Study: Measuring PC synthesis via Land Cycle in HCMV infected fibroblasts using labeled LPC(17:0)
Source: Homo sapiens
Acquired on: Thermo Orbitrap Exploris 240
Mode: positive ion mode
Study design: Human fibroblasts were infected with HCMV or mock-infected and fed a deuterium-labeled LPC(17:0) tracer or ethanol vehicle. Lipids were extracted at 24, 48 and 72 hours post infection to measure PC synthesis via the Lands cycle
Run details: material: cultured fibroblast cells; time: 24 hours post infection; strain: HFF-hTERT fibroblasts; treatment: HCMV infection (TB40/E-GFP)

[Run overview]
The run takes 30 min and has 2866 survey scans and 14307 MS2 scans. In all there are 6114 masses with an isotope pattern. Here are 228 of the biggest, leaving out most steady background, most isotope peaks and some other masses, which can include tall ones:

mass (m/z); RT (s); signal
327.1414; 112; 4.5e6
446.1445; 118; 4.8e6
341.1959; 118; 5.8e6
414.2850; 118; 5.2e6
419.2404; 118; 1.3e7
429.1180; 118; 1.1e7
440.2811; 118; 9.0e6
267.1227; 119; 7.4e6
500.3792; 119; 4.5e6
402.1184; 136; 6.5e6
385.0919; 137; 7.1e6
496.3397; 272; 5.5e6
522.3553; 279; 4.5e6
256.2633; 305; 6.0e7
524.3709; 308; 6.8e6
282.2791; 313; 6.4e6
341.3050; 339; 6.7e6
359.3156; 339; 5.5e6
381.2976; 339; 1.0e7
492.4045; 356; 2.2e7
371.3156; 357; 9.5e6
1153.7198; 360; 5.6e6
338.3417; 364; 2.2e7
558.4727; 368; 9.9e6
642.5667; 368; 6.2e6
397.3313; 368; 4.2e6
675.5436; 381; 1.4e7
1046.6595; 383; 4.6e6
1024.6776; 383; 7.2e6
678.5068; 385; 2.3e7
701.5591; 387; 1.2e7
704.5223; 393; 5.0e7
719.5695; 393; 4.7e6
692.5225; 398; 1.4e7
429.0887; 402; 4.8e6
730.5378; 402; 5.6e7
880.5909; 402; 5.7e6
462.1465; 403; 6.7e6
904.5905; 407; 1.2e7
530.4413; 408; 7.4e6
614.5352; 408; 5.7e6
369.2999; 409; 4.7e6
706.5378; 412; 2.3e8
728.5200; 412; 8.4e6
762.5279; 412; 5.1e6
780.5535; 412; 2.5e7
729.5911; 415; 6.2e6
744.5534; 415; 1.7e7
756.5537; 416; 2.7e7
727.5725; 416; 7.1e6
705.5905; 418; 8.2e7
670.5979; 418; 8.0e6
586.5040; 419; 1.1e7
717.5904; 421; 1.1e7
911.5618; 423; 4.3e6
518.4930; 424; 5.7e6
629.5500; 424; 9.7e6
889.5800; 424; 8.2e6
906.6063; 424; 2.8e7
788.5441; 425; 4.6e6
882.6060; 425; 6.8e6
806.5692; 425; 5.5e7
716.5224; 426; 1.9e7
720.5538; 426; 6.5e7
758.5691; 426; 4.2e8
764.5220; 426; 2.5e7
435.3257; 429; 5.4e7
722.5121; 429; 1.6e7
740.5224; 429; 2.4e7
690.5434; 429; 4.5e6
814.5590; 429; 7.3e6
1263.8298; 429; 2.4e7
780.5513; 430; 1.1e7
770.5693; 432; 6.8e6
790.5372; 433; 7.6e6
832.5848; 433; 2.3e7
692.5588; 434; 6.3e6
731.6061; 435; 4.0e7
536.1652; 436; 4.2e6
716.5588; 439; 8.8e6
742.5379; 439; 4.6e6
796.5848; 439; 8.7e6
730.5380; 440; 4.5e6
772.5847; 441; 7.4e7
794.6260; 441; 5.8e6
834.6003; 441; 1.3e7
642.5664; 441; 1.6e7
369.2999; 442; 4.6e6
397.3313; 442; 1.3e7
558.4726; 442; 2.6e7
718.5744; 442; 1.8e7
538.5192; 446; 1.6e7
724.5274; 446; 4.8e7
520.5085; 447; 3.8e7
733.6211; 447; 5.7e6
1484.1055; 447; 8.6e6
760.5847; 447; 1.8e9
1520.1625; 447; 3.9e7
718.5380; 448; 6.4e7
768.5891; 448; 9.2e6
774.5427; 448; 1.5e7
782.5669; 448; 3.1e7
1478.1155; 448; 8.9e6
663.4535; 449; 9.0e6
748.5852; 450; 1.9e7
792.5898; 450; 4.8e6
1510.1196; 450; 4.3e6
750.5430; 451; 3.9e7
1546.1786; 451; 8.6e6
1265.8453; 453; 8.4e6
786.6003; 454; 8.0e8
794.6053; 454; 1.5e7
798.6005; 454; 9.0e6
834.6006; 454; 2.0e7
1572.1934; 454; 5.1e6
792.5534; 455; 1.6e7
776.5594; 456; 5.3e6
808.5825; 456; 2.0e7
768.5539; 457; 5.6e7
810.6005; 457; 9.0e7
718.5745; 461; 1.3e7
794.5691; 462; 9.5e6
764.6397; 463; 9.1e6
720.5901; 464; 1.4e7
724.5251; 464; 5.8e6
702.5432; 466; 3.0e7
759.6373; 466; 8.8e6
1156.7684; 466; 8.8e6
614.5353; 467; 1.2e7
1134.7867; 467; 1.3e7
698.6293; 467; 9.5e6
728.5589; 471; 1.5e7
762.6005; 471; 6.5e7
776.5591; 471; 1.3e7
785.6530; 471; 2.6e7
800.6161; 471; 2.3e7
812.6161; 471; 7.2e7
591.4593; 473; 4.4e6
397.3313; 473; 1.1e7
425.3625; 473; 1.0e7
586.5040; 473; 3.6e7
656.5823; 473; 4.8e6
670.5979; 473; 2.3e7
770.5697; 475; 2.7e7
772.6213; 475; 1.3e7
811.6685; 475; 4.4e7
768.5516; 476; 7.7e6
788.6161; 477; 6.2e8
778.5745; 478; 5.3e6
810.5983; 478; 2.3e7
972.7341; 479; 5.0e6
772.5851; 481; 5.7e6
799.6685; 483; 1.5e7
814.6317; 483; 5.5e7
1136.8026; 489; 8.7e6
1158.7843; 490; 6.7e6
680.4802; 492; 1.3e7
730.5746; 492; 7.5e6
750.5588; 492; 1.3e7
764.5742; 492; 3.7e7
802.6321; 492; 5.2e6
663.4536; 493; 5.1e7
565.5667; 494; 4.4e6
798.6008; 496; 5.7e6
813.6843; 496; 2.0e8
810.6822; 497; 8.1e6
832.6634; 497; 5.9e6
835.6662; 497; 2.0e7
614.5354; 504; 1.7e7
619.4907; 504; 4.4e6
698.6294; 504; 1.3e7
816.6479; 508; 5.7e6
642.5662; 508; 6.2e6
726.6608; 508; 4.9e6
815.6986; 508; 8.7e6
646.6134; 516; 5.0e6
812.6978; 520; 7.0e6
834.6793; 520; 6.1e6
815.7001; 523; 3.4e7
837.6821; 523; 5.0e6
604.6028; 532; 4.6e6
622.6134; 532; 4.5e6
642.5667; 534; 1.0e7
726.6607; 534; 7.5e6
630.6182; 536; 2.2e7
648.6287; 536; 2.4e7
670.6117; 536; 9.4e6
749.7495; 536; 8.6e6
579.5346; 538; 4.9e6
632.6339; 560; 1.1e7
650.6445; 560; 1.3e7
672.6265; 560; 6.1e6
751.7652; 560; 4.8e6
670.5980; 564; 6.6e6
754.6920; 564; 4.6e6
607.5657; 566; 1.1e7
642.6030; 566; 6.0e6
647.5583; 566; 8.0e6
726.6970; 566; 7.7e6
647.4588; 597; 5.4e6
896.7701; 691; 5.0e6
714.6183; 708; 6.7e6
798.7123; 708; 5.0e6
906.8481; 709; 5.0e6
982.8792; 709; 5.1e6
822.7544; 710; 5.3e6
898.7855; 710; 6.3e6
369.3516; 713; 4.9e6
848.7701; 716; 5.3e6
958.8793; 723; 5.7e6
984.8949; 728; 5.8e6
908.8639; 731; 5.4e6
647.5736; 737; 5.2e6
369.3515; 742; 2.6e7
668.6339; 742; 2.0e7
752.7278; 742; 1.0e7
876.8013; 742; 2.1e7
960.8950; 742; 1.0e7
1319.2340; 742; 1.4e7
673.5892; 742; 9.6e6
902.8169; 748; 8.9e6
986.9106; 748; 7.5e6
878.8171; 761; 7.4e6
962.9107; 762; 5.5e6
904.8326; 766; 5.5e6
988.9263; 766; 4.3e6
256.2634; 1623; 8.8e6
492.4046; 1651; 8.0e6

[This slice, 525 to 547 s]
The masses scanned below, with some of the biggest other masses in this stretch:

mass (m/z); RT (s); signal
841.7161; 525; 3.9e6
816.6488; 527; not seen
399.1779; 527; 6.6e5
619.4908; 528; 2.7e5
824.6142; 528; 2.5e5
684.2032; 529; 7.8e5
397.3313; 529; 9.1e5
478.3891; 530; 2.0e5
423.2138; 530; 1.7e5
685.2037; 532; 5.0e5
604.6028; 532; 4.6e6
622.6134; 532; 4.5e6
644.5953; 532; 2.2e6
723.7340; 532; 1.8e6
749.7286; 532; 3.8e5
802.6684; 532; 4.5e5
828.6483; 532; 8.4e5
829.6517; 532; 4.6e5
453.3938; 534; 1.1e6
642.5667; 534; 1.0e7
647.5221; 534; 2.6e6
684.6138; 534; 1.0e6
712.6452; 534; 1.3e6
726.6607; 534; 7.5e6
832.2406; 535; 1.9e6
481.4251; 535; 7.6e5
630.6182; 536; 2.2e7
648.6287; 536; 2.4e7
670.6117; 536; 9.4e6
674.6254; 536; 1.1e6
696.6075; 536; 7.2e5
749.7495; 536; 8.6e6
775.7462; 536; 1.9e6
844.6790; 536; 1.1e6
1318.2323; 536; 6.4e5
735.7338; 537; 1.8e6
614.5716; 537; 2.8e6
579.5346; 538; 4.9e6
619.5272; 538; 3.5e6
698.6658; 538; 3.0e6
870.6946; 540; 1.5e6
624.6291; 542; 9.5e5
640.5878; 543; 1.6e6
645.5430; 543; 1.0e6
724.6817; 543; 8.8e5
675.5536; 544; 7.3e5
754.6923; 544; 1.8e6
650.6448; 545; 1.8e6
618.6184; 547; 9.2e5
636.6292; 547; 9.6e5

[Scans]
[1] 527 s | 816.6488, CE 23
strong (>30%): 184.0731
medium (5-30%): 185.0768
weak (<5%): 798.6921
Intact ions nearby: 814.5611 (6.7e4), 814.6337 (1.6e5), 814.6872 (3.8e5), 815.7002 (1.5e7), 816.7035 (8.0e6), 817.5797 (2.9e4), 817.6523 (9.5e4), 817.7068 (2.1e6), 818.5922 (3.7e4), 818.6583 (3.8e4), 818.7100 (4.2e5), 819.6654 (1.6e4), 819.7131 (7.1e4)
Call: C46H91NO8P+; most likely C46H90NO8P as [M+H]+. No structure assigned. Confidence 0.89. Class: Glycerophospholipids. A better scan would help confirm this.
Peak formulas, by exact mass:
184.0731 = C5H15NO4P+

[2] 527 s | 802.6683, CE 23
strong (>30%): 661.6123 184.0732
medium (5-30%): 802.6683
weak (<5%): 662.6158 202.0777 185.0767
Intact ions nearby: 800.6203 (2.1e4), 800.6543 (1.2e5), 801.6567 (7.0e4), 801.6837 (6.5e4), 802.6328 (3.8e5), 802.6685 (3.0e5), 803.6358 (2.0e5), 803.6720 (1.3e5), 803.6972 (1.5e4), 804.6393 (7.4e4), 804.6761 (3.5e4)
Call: Likely the lipid PC O-38:1 (C46H92NO7P, [M+H]+). Confidence 0.79. The spectrum may be mixed.
Peak formulas, by exact mass:
184.0732 = C5H15NO4P+
661.6123 = C43H81O4+
802.6683 = precursor

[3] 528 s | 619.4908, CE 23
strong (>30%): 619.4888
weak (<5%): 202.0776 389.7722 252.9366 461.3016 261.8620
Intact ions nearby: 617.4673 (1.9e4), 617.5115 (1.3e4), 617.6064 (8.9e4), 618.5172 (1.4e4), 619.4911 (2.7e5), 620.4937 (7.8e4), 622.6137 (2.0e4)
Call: Ion formula probably C36H68NaO6+. This ion alone may not settle the call.

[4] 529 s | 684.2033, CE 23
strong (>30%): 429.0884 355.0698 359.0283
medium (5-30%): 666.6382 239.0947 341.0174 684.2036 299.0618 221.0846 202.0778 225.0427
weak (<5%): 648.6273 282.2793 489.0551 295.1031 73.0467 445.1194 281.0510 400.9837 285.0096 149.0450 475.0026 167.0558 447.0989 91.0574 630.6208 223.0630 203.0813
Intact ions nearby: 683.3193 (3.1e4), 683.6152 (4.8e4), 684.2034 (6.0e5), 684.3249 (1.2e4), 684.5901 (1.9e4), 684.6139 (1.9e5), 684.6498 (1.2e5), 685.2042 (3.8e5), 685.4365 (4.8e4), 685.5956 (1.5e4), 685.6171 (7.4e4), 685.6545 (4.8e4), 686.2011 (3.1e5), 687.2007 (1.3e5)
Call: Reads as siloxane background ion. Confidence 0.95.

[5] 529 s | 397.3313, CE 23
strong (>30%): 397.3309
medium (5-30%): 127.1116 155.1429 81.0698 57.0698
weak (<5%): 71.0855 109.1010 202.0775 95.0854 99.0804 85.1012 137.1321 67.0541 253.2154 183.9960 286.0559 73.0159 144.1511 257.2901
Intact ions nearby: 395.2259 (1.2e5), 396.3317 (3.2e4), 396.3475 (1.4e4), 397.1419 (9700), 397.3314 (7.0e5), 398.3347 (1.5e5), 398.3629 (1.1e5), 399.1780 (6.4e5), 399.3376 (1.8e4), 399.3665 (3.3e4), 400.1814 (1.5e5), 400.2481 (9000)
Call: Ion formula C24H45O4+; adduct and structure open. Confidence 0.99.
Peak formulas, by exact mass:
57.0698 = C4H9+
67.0541 = C5H7+
71.0855 = C5H11+
81.0698 = C6H9+
85.1012 = C6H13+
95.0854 = C7H11+
99.0804 = C6H11O+
109.1010 = C8H13+
127.1116 = C8H15O+
137.1321 = C10H17+
155.1429 = C10H19O+
253.2154 = C16H29O2+
397.3309 = precursor
Chance of each structure for C24H46O5 [M+H-H2O]+:
[2-(hydroxymethyl)-2-(octanoyloxymethyl)butyl] decanoate, CCCCCCCCCC(=O)OCC(CC)(CO)COC(=O)CCCCCCC (0.18)
none of these (0.82)

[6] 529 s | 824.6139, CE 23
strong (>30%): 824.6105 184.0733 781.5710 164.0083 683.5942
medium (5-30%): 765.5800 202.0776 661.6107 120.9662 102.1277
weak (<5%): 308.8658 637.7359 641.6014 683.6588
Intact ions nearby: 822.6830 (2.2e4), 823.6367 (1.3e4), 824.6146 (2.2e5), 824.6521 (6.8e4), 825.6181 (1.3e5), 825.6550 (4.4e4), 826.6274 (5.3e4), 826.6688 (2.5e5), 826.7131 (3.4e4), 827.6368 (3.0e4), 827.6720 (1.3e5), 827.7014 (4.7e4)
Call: Ion formula probably C45H88NNaO8P+. Confidence 0.83. Class: Glycerophospholipids.
Peak formulas, by exact mass:
102.1277 = C6H16N+
164.0083 = C2H8NNaO4P+
683.5942 = C43H80NaO4+
765.5800 = C45H82O7P+
781.5710 = C43H83NaO8P+
824.6105 = precursor

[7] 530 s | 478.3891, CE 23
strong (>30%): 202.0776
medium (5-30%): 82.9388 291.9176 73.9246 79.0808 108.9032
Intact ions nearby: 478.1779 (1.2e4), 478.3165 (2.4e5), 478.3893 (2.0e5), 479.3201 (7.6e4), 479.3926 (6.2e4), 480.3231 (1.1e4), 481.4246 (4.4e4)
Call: Ion formula probably C29H52NO4+. Some main peaks are unassigned, so the spectrum may be mixed. The spectrum may be mixed.

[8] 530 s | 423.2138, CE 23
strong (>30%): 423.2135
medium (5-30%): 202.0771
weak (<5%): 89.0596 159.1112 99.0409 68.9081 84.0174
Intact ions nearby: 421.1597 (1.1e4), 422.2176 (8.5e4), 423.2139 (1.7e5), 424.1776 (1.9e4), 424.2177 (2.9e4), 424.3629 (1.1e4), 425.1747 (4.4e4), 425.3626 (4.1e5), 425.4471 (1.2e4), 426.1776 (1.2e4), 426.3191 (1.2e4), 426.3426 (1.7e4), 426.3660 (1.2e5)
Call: Formula: undetermined. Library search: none.

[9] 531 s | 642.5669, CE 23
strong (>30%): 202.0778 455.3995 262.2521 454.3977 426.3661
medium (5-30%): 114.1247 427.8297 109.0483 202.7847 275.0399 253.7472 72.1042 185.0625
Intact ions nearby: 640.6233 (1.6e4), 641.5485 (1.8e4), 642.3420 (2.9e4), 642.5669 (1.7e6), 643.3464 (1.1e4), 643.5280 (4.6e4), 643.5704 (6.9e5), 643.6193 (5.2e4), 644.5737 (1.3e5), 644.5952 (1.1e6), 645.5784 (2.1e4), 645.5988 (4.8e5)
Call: Ion formula C38H76NO6+; adduct and structure open. A better scan would help confirm this.

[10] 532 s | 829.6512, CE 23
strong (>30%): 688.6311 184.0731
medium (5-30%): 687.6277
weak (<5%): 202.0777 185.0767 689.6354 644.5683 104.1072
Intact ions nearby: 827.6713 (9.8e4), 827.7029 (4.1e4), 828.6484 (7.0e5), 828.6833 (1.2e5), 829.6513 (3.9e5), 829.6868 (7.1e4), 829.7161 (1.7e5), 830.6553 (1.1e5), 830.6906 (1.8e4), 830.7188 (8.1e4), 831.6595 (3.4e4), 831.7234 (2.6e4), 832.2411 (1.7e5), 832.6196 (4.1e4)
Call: Ion formula C47H91NO8P+; adduct and structure open. What was isolated is the M+1 isotope of that ion.

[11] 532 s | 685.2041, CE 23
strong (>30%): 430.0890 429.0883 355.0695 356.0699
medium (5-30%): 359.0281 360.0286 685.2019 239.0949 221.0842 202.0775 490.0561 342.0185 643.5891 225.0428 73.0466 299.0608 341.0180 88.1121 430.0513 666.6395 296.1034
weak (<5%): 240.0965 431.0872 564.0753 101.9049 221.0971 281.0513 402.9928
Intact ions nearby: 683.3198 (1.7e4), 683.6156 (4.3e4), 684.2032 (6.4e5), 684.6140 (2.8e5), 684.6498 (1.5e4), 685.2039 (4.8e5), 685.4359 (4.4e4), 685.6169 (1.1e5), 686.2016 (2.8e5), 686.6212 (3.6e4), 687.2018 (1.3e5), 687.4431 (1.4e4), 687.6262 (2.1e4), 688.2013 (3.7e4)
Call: Reads as siloxane background ion. Confidence 0.95.

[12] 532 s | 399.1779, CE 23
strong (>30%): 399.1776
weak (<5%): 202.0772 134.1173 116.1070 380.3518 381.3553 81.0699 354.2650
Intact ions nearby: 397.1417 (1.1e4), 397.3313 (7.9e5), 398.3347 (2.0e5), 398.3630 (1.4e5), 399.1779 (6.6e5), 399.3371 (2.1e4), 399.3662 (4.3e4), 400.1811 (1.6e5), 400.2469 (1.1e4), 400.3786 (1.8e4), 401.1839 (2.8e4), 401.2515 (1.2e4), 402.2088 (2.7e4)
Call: Formula: undetermined. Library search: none.

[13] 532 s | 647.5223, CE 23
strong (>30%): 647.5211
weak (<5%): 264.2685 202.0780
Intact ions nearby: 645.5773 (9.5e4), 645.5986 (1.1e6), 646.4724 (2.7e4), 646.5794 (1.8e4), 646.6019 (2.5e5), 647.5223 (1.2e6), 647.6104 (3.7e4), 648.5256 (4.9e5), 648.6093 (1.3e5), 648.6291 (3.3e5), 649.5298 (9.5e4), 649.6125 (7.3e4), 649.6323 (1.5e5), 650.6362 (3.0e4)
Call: Ion formula C38H72NaO6+; adduct and structure open. This ion alone may not settle the call.

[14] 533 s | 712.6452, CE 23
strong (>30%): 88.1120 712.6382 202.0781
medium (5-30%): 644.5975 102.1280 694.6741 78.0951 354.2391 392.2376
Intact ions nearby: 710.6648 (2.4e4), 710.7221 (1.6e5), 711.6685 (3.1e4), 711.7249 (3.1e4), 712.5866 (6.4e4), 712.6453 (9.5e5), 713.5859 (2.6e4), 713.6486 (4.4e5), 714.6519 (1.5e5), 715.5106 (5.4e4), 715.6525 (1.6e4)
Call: Formula: undetermined. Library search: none.

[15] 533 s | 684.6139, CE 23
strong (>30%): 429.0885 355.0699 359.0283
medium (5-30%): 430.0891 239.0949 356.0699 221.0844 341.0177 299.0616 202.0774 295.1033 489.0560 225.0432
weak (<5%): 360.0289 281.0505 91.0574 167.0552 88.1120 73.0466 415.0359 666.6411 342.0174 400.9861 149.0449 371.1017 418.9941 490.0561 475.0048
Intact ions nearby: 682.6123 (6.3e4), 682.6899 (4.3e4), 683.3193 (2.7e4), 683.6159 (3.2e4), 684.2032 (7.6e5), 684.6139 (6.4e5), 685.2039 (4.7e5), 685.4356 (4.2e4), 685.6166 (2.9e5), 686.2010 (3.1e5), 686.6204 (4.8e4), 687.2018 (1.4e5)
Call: Reads as siloxane background ion. Confidence 0.95. The spectrum may be mixed.

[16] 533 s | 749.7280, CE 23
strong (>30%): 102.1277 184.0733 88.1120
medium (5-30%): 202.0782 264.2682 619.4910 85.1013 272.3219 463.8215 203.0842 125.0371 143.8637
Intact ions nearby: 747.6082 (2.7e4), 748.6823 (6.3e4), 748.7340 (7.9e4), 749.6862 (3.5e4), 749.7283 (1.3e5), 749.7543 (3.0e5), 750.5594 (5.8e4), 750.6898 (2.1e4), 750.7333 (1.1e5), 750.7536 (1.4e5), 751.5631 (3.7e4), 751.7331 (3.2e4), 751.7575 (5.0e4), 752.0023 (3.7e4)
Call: Formula: undetermined. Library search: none. The spectrum may be mixed.

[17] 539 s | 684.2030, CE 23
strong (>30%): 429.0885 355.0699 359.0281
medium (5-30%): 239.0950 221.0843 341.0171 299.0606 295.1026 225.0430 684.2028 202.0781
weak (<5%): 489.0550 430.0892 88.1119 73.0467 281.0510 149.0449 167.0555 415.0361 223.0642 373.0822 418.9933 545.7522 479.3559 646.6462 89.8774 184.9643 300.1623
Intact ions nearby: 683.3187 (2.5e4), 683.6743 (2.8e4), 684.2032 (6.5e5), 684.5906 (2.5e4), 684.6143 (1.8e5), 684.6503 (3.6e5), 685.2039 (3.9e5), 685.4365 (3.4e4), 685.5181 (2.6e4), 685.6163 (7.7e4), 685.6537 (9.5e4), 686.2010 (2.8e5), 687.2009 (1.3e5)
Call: Reads as siloxane background ion. Confidence 0.95.

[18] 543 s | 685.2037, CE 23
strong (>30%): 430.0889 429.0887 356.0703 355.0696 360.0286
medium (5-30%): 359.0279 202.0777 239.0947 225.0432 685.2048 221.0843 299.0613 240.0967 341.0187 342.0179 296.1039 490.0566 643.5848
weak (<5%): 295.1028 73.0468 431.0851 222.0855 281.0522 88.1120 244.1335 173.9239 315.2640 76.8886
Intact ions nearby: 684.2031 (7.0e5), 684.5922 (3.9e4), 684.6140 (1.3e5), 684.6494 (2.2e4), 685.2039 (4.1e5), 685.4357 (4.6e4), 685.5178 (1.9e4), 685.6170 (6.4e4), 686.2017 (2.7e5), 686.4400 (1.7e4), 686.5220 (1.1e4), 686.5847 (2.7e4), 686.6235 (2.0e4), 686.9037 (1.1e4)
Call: Reads as siloxane background ion. Confidence 0.95.

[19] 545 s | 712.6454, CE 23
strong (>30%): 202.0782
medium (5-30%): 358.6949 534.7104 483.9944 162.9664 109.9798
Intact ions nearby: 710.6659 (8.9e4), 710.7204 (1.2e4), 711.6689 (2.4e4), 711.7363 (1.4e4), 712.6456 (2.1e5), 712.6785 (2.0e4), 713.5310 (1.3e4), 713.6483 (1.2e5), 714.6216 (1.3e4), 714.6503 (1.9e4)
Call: Ion formula probably C43H86NO6+. A better scan would help confirm this.

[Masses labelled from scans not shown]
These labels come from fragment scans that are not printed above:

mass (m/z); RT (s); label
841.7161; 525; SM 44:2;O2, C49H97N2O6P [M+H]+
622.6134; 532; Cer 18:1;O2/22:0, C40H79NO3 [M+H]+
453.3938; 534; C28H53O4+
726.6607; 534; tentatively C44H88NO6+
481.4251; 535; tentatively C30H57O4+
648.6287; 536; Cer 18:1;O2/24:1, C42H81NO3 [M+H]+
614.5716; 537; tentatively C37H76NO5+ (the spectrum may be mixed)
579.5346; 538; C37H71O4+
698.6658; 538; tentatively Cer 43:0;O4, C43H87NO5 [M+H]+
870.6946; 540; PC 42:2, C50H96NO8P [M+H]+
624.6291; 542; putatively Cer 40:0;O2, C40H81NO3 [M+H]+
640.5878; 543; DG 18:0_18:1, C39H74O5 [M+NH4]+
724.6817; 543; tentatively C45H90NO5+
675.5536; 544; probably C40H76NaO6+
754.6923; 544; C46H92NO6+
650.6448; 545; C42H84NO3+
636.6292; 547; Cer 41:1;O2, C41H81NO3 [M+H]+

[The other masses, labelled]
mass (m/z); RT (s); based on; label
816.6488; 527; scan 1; probably C46H90NO8P [M+H]+ (not in the survey scan, so doubtful)
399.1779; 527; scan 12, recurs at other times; unknown (perhaps background, or a peak's tail)
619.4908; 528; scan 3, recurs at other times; tentatively C36H68NaO6+ (perhaps background, or a peak's tail)
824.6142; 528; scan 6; tentatively C45H88NNaO8P+
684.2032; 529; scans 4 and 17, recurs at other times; probably a siloxane background ion (perhaps background, or a peak's tail)
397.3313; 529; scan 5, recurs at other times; C24H45O4+ (perhaps background, or a peak's tail)
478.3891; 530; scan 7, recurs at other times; tentatively C29H52NO4+ (the spectrum may be mixed) (perhaps background, or a peak's tail)
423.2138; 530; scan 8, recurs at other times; unknown (perhaps background, or a peak's tail)
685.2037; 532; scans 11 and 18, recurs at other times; probably a siloxane background ion (perhaps background, or a peak's tail)
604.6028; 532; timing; probably [M+H-H2O]+ of the molecule that gives 622.6134 (Cer 18:1;O2/22:0)
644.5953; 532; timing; probably [M+Na]+ of the molecule that gives 622.6134 (Cer 18:1;O2/22:0)
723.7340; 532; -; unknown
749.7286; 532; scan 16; unknown
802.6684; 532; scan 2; likely PC O-38:1, C46H92NO7P [M+H]+ (the spectrum may be mixed)
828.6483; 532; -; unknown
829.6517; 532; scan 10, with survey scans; probably an isotope peak of 828.6483
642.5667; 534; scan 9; probably C38H76NO6+
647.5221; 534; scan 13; probably C38H72NaO6+
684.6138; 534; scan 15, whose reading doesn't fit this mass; unknown
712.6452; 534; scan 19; tentatively C43H86NO6+
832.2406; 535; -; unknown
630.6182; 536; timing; probably [M+H-H2O]+ of the molecule that gives 648.6287 (Cer 18:1;O2/24:1)
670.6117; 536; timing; probably [M+Na]+ of the molecule that gives 648.6287 (Cer 18:1;O2/24:1)
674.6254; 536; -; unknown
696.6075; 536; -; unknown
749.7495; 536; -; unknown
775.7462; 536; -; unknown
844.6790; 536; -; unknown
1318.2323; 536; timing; probably [2M+Na]+ of the molecule that gives 648.6287 (Cer 18:1;O2/24:1)
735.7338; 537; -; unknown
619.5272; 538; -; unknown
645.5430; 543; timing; probably [M+Na]+ of the molecule that gives 640.5878 (DG 18:0_18:1)
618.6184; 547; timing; probably [M+H-H2O]+ of the molecule that gives 636.6292 (Cer 41:1;O2)

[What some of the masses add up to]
- At 532 s, 3 masses probably come from one molecule, Cer 18:1;O2/22:0 (C40H79NO3): 622.6134 [M+H]+, 644.5953 [M+Na]+ and 604.6028 [M+H-H2O]+.
- At 536 s, 4 masses probably come from one molecule, Cer 18:1;O2/24:1 (C42H81NO3): 648.6287 [M+H]+, 670.6117 [M+Na]+, 630.6182 [M+H-H2O]+ and 1318.2323 [2M+Na]+.
- At 543 s, 2 masses probably come from one molecule, DG 18:0_18:1 (C39H74O5): 640.5878 [M+NH4]+ and 645.5430 [M+Na]+.
- At 547 s, 2 masses probably come from one molecule, Cer 41:1;O2 (C41H81NO3): 636.6292 [M+H]+ and 618.6184 [M+H-H2O]+.